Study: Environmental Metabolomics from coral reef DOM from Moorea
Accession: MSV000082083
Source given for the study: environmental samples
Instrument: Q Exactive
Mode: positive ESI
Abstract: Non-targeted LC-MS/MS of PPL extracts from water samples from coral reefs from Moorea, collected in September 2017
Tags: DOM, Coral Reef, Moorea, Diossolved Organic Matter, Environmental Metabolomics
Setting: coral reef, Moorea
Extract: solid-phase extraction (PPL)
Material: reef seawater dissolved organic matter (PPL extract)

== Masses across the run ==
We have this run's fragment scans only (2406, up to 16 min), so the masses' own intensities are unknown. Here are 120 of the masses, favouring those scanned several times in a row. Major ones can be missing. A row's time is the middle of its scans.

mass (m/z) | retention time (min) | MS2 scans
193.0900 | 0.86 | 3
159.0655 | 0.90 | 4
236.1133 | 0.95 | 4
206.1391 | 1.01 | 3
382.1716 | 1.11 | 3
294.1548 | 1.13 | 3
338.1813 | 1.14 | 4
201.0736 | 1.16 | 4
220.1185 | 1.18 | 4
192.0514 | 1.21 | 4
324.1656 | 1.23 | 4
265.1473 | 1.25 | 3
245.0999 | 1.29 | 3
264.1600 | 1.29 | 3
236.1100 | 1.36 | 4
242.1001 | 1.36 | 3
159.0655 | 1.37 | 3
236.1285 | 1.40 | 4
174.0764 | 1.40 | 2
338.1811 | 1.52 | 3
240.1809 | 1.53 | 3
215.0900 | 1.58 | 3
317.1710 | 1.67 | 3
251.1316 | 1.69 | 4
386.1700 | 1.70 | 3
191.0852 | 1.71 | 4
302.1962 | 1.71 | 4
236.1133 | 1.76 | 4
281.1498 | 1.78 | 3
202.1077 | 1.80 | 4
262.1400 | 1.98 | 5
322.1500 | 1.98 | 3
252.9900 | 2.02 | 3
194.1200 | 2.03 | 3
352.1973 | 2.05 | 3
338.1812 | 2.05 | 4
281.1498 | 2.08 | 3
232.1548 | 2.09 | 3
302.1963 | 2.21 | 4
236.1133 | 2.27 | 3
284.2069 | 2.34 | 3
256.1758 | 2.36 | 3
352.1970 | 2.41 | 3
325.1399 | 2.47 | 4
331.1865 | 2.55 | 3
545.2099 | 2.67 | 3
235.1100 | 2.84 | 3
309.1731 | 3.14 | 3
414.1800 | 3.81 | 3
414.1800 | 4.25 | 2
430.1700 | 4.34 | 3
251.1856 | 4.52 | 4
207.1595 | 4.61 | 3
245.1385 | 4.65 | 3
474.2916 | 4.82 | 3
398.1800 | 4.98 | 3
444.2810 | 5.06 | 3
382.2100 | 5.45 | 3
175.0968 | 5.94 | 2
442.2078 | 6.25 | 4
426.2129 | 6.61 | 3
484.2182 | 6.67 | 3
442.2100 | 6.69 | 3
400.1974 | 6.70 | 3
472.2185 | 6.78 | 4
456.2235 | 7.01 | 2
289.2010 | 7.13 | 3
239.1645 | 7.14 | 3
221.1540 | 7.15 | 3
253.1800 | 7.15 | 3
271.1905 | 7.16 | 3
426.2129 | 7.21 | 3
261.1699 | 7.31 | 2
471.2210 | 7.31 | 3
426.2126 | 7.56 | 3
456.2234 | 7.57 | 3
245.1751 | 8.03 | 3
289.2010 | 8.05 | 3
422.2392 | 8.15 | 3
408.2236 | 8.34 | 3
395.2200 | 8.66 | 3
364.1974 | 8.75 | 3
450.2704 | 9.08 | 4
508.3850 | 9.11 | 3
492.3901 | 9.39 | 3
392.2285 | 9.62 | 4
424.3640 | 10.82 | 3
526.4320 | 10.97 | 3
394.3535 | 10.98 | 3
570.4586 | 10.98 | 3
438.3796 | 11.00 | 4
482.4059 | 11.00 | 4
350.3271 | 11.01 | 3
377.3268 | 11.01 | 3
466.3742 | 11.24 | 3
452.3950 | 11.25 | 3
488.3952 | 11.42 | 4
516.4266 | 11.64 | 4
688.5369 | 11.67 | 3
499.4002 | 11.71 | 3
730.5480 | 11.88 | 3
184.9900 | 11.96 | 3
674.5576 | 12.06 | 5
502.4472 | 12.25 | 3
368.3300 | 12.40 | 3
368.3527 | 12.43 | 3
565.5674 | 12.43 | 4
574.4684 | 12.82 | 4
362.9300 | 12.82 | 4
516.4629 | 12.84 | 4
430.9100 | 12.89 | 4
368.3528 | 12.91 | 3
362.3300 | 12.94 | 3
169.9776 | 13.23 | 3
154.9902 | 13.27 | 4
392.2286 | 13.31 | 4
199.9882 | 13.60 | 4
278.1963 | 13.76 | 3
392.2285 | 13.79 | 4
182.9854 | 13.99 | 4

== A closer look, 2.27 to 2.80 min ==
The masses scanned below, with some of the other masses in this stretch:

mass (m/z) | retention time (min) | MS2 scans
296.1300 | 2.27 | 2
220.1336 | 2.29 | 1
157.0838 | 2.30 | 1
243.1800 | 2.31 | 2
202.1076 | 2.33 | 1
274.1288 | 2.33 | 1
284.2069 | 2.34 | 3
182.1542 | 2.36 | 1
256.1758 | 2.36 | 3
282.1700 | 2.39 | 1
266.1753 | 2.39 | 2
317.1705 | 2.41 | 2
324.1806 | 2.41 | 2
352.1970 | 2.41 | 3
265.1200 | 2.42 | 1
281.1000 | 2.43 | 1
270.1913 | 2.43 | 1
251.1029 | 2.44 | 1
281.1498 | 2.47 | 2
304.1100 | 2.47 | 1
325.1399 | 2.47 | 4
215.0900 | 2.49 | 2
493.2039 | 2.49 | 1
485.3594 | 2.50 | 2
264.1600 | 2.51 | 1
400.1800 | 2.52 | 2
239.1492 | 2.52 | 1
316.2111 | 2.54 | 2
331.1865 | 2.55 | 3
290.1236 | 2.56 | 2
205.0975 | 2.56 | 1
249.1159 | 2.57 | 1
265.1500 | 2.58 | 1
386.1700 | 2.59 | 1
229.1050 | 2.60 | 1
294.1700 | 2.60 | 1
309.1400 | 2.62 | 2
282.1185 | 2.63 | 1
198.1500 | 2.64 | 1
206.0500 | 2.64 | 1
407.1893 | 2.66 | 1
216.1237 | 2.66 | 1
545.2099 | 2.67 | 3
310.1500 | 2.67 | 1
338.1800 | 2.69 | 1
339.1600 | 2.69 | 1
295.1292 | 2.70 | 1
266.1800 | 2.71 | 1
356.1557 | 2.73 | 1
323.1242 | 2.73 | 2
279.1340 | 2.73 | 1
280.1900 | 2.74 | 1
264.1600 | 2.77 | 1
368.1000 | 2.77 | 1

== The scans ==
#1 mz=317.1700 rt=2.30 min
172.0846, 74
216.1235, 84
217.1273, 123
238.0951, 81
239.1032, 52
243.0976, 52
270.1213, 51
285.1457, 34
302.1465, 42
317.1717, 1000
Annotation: No annotation.

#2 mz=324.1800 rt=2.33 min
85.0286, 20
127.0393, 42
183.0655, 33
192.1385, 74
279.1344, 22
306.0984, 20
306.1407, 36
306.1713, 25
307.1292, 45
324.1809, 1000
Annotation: Ion formula probably C17H26NO5+. This scan alone may not settle the call.
Peak formulas, by exact mass:
  m/z 324.1809 precursor
  m/z 306.1713 C17H24NO4+ loss of H2O
  m/z 192.1385 C12H18NO+
  m/z 183.0655 C9H11O4+
  m/z 127.0393 C6H7O3+
  m/z 85.0286 C4H5O2+

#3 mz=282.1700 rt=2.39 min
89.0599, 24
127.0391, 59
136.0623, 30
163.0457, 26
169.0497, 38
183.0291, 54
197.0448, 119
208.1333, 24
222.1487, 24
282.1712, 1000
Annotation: The ion is C15H24NO4+.

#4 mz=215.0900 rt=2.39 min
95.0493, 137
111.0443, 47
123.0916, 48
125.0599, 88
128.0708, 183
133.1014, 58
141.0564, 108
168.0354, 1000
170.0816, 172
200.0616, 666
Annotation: Low-mass fragments fit 170.0816 C8H12NO3+, 125.0599 C7H9O2+, 95.0493 C6H7O+.

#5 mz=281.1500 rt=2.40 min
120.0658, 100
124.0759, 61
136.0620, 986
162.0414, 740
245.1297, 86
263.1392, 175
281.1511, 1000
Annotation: Ion formula probably C14H21N2O4+.

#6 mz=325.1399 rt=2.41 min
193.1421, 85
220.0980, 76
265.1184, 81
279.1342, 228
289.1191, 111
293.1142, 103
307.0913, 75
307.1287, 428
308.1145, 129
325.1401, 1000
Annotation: Likely formula C15H20N2O6 ([M+H]+, ion C15H21N2O6+).
Peak formulas, by exact mass:
  m/z 325.1401 precursor
  m/z 308.1145 C15H18NO6+ loss of NH3
  m/z 307.1287 C15H19N2O5+ loss of H2O
  m/z 293.1142 C14H17N2O5+ loss of CH4O
  m/z 289.1191 C15H17N2O4+ loss of 2 H2O
  m/z 279.1342 C14H19N2O4+ loss of CH2O2
  m/z 265.1184 C13H17N2O4+ loss of C2H4O2
  m/z 220.0980 C12H14NO3+

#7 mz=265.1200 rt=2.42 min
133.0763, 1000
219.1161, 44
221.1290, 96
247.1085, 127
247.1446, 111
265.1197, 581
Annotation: Precursor loses H2O to 247.1085. Low-mass fragments fit 133.0763 C8H9N2+.

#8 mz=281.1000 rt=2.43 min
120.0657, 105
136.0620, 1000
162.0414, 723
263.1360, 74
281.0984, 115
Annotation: Tentatively 3-hydroxy-2-(7H-purin-6-ylcarbamoylamino)butanoic acid, CC(O)C(NC(=O)Nc1ncnc2nc[nH]c12)C(=O)O (C10H12N6O4, [M+H]+).
Chance of each structure for C10H12N6O4 [M+H]+:
  3-hydroxy-2-(7H-purin-6-ylcarbamoylamino)butanoic acid, CC(O)C(NC(=O)Nc1ncnc2nc[nH]c12)C(=O)O: 0.66
  not listed: 0.34
Peak formulas, by exact mass:
  m/z 281.0984 precursor
  m/z 162.0414 C6H4N5O+
  m/z 136.0620 C5H6N5+
  m/z 120.0657 C4H10NO3+

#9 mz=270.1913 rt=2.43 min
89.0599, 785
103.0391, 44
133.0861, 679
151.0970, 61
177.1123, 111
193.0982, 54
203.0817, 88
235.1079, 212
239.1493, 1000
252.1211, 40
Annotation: Likely formula C11H24O6 ([M+NH4]+, ion C11H28NO6+).
Chance of each structure for C11H24O6 [M+NH4]+:
  2,5,8,11,14-Pentaoxahexadecan-16-ol, COCCOCCOCCOCCOCCO: 0.10
  not listed: 0.90
Peak formulas, by exact mass:
  m/z 239.1493 C10H23O6+ loss of CH5N
  m/z 177.1123 C8H17O4+
  m/z 151.0970 C6H15O4+
  m/z 133.0861 C6H13O3+
  m/z 103.0391 C4H7O3+
  m/z 89.0599 C4H9O2+

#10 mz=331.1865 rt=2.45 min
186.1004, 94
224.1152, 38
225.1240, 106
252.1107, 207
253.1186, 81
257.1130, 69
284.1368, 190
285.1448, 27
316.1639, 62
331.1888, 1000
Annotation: Likely formula C15H26N2O6 ([M+H]+, ion C15H27N2O6+). Class: Carboxylic acids and derivatives.
Chance of each structure for C15H26N2O6 [M+H]+:
  CN=C1CC(O)(CO)CC(NC(C(=O)OC)C(C)OC)=C1OC (in silico): 0.11
  not listed: 0.89
Peak formulas, by exact mass:
  m/z 331.1888 precursor
  m/z 316.1639 C14H24N2O6+•
  m/z 285.1448 C13H21N2O5+ loss of C2H6O
  m/z 284.1368 C13H20N2O5+•
  m/z 257.1130 C11H17N2O5+ loss of C4H10O
  m/z 253.1186 C12H17N2O4+
  m/z 252.1107 C12H16N2O4+•
  m/z 225.1240 C11H17N2O3+
  m/z 224.1152 C11H16N2O3+•

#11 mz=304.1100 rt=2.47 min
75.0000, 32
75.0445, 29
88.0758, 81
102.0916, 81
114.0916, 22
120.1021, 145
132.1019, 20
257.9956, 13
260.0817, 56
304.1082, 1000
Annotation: Formula candidates: C17H19ClNO2+ 0.44. Low-mass fragments fit 120.1021 C5H14NO2+, 114.0916 C6H12NO+, 102.0916 C5H12NO+, 88.0758 C4H10NO+, 75.0445 C3H7O2+.

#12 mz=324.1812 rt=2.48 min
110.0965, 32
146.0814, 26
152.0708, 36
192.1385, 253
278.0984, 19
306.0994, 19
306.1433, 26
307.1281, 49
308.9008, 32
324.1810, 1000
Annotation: Ion formula probably C17H26NO5+. This ion alone may not settle the call.
Peak formulas, by exact mass:
  m/z 324.1810 precursor
  m/z 192.1385 C12H18NO+
  m/z 152.0708 C8H10NO2+
  m/z 146.0814 C6H12NO3+
  m/z 110.0965 C7H12N+

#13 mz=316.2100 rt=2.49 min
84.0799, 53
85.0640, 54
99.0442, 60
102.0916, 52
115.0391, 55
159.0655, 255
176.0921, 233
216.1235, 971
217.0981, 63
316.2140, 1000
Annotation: Low-mass fragments fit 115.0391 C5H7O3+, 102.0916 C5H12NO+, 99.0442 C5H7O2+.

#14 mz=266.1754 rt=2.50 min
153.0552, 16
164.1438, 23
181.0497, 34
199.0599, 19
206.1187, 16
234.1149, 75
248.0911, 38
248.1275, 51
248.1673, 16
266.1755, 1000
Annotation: Likely formula C15H23NO3 ([M+H]+, ion C15H24NO3+).

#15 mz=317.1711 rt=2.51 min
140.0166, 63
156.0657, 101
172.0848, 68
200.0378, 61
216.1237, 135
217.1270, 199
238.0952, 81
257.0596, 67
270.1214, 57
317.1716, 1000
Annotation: Ion formula probably C14H25N2O6+. This scan alone may not settle the call.
Chance of each structure for C14H24N2O6 [M+H]+:
  4-{5-[(3-carboxypropyl)carbamoyl]pentanamido}butanoic acid, O=C(O)CCCNC(=O)CCCCC(=O)NCCCC(=O)O: 0.35
  not listed: 0.65
Peak formulas, by exact mass:
  m/z 317.1716 precursor
  m/z 270.1214 C12H18N2O5+•
  m/z 238.0952 C11H14N2O4+•
  m/z 216.1237 C10H18NO4+
  m/z 156.0657 C7H10NO3+

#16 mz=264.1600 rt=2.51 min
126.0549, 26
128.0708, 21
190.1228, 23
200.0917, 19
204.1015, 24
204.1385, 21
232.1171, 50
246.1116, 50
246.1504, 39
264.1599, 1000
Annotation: Ion formula probably C15H22NO3+.
Peak formulas, by exact mass:
  m/z 264.1599 precursor
  m/z 204.1385 C13H18NO+ loss of C2H4O2
  m/z 204.1015 C12H14NO2+ loss of C3H8O
  m/z 190.1228 C12H16NO+ loss of C3H6O2
  m/z 128.0708 C6H10NO2+
  m/z 126.0549 C6H8NO2+

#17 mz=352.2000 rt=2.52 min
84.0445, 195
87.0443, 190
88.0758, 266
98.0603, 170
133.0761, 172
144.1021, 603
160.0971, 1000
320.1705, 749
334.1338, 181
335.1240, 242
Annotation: Low-mass fragments fit 160.0971 C7H14NO3+, 144.1021 C7H14NO2+, 133.0761 C8H9N2+, 98.0603 C5H8NO+, 88.0758 C4H10NO+, 87.0443 C4H7O2+, 84.0445 C4H6NO+.

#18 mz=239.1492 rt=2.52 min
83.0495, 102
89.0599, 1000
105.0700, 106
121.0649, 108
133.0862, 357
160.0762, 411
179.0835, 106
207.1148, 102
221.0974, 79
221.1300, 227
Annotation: Low-mass fragments fit 133.0862 C6H13O3+, 89.0599 C4H9O2+.

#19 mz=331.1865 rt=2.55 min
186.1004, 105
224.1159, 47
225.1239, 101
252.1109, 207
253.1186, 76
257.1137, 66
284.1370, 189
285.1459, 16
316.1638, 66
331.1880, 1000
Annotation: Likely formula C15H26N2O6 ([M+H]+, ion C15H27N2O6+). Class: Carboxylic acids and derivatives.
Chance of each structure for C15H26N2O6 [M+H]+:
  CN=C1CC(O)(CO)CC(NC(C(=O)OC)C(C)OC)=C1OC (in silico): 0.11
  not listed: 0.89
Peak formulas, by exact mass:
  m/z 331.1880 precursor
  m/z 316.1638 C14H24N2O6+•
  m/z 285.1459 C13H21N2O5+ loss of C2H6O
  m/z 284.1370 C13H20N2O5+•
  m/z 257.1137 C11H17N2O5+ loss of C4H10O
  m/z 253.1186 C12H17N2O4+
  m/z 252.1109 C12H16N2O4+•
  m/z 225.1239 C11H17N2O3+
  m/z 224.1159 C11H16N2O3+•

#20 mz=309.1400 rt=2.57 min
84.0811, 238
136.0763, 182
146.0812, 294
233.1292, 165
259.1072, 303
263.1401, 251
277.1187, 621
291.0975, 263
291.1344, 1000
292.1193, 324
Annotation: Likely metal adduct ion.

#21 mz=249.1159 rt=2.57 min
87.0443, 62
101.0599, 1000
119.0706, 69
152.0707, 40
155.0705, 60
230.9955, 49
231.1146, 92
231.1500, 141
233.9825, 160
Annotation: Formula candidates: C11H21O4S+ 0.18. Low-mass fragments fit 119.0706 C5H11O3+, 101.0599 C5H9O2+, 87.0443 C4H7O2+.

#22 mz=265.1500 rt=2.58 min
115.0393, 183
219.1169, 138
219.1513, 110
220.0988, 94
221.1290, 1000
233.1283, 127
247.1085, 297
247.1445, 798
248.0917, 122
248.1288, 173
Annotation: No confident match or formula.

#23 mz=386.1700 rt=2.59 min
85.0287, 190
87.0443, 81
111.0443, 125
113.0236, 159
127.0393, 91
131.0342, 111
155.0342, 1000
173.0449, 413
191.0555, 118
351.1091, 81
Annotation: Low-mass fragments fit 173.0449 C7H9O5+, 155.0342 C7H7O4+, 131.0342 C5H7O4+, 127.0393 C6H7O3+, 113.0236 C5H5O3+, 111.0443 C6H7O2+, 87.0443 C4H7O2+, 85.0287 C4H5O2+.

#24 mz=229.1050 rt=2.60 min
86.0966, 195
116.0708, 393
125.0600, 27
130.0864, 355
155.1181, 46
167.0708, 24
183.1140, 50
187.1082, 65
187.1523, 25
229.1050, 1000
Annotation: Formula candidates: C7H13N6O3+ 0.18. Low-mass fragments fit 155.1181 C8H15N2O+, 86.0966 C5H12N+.

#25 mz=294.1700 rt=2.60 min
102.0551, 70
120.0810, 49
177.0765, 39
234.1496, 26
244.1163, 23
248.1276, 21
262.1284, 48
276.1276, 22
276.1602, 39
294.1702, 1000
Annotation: The ion is C16H24NO4+. This scan alone may not settle the call.
Peak formulas, by exact mass:
  m/z 294.1702 precursor
  m/z 276.1602 C16H22NO3+ loss of H2O
  m/z 248.1276 C14H18NO3+ loss of C2H6O
  m/z 234.1496 C14H20NO2+ loss of C2H4O2
  m/z 120.0810 C8H10N+
  m/z 102.0551 C4H8NO2+

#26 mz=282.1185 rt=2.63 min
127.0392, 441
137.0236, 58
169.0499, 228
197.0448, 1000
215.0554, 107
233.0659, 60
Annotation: Likely formula C10H16O8 ([M+NH4]+, ion C10H20NO8+).
Peak formulas, by exact mass:
  m/z 233.0659 C9H13O7+
  m/z 215.0554 C9H11O6+
  m/z 197.0448 C9H9O5+
  m/z 169.0499 C8H9O4+
  m/z 137.0236 C7H5O3+
  m/z 127.0392 C6H7O3+

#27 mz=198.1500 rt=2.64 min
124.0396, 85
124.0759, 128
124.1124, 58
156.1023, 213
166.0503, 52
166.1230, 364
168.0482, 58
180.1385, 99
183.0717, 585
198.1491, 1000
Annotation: Ion formula probably C11H20NO2+. This scan alone may not settle the call.
Peak formulas, by exact mass:
  m/z 198.1491 precursor
  m/z 180.1385 C11H18NO+ loss of H2O
  m/z 166.1230 C10H16NO+ loss of CH4O
  m/z 156.1023 C8H14NO2+ loss of C3H6
  m/z 124.1124 C8H14N+ loss of C3H6O2
  m/z 124.0759 C7H10NO+ loss of C4H10O

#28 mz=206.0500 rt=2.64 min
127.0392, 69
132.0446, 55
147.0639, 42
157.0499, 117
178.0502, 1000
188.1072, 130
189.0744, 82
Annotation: Low-mass fragments fit 157.0499 C7H9O4+, 127.0392 C6H7O3+.

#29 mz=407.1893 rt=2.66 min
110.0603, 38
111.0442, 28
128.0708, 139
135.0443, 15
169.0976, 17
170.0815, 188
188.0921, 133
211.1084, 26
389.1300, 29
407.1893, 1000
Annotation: The ion is C16H32NaO10+. This ion alone may not settle the call.

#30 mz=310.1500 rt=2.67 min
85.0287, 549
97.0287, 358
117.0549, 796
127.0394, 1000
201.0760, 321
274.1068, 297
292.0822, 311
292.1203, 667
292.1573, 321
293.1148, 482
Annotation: The ion is C12H24NO8+. This scan alone may not settle the call.
Peak formulas, by exact mass:
  m/z 201.0760 C9H13O5+
  m/z 127.0394 C6H7O3+
  m/z 117.0549 C5H9O3+
  m/z 97.0287 C5H5O2+
  m/z 85.0287 C4H5O2+

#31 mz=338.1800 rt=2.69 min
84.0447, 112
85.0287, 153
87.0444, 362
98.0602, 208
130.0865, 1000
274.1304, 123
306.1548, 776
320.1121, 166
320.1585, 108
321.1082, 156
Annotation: Ion formula probably C14H28NO8+. This scan alone may not settle the call.
Peak formulas, by exact mass:
  m/z 306.1548 C13H24NO7+ loss of CH4O
  m/z 130.0865 C6H12NO2+
  m/z 98.0602 C5H8NO+
  m/z 87.0444 C4H7O2+
  m/z 85.0287 C4H5O2+
  m/z 84.0447 C4H6NO+

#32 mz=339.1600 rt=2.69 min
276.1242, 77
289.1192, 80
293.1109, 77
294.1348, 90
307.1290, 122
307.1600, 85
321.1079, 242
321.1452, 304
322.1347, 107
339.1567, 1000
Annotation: Reads as calcium adduct ion (CaC15H27N2O4+).

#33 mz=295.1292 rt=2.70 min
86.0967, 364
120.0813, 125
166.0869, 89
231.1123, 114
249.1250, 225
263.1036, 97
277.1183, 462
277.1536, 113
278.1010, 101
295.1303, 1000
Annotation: Likely formula C14H18N2O5 ([M+H]+, ion C14H19N2O5+).
Peak formulas, by exact mass:
  m/z 295.1303 precursor
  m/z 277.1183 C14H17N2O4+ loss of H2O
  m/z 263.1036 C13H15N2O4+ loss of CH4O
  m/z 231.1123 C13H15N2O2+ loss of CH2O2 + H2O
  m/z 166.0869 C9H12NO2+
  m/z 120.0813 C8H10N+
  m/z 86.0967 C5H12N+

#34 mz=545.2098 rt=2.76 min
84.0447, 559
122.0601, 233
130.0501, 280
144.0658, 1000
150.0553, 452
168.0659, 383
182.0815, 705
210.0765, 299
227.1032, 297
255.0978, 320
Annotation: Ion formula probably C22H33N4O12+.
Peak formulas, by exact mass:
  m/z 255.0978 C11H15N2O5+
  m/z 227.1032 C10H15N2O4+
  m/z 210.0765 C10H12NO4+
  m/z 182.0815 C9H12NO3+
  m/z 168.0659 C8H10NO3+
  m/z 150.0553 C8H8NO2+
  m/z 144.0658 C6H10NO3+
  m/z 130.0501 C5H8NO3+
  m/z 122.0601 C7H8NO+
  m/z 84.0447 C4H6NO+

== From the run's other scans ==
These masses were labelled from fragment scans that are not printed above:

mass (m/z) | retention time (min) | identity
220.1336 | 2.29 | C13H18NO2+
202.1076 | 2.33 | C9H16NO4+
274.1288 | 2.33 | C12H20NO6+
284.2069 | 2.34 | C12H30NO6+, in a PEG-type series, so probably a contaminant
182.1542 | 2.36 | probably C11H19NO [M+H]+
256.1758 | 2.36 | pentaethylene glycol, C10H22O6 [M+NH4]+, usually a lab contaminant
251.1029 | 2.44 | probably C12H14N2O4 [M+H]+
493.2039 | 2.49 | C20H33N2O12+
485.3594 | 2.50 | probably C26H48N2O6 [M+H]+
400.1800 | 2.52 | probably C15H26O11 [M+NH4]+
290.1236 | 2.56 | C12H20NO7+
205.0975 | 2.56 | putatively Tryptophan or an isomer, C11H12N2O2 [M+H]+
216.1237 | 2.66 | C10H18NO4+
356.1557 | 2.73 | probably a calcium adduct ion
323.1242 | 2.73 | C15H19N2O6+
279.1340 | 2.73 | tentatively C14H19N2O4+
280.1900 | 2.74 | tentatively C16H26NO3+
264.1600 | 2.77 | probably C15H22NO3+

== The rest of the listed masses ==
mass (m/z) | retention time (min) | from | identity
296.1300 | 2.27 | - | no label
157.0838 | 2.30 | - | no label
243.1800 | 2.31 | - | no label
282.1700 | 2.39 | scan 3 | probably C15H24NO4+
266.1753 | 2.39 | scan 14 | probably C15H23NO3 [M+H]+
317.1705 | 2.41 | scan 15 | tentatively C14H25N2O6+
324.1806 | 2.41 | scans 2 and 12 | tentatively C17H26NO5+
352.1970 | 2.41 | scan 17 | no label
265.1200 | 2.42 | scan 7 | no label
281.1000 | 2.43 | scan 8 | tentatively 3-hydroxy-2-(7H-purin-6-ylcarbamoylamino)butanoic acid, C10H12N6O4 [M+H]+
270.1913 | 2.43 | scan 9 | probably C11H24O6 [M+NH4]+
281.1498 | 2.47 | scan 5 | tentatively C14H21N2O4+
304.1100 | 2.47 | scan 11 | no label
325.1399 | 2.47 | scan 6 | probably C15H20N2O6 [M+H]+
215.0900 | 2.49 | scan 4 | no label
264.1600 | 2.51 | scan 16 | tentatively C15H22NO3+
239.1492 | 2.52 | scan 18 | no label
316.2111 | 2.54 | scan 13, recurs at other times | no label (perhaps background, or a peak's tail)
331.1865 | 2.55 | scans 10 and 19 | probably C15H26N2O6 [M+H]+
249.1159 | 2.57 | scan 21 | no label
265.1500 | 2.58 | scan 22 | no label
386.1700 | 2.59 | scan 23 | no label
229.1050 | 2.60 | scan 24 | no label
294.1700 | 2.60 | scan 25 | probably C16H24NO4+
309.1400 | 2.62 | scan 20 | probably a metal adduct ion
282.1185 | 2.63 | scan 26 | probably C10H16O8 [M+NH4]+
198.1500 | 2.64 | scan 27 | tentatively C11H20NO2+
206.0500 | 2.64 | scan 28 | no label
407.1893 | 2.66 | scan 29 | probably C16H32NaO10+
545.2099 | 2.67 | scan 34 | tentatively C22H33N4O12+
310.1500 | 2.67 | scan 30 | probably C12H24NO8+
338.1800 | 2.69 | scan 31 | tentatively C14H28NO8+
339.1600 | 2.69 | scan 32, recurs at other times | probably a calcium adduct ion (perhaps background, or a peak's tail)
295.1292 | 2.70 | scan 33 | probably C14H18N2O5 [M+H]+
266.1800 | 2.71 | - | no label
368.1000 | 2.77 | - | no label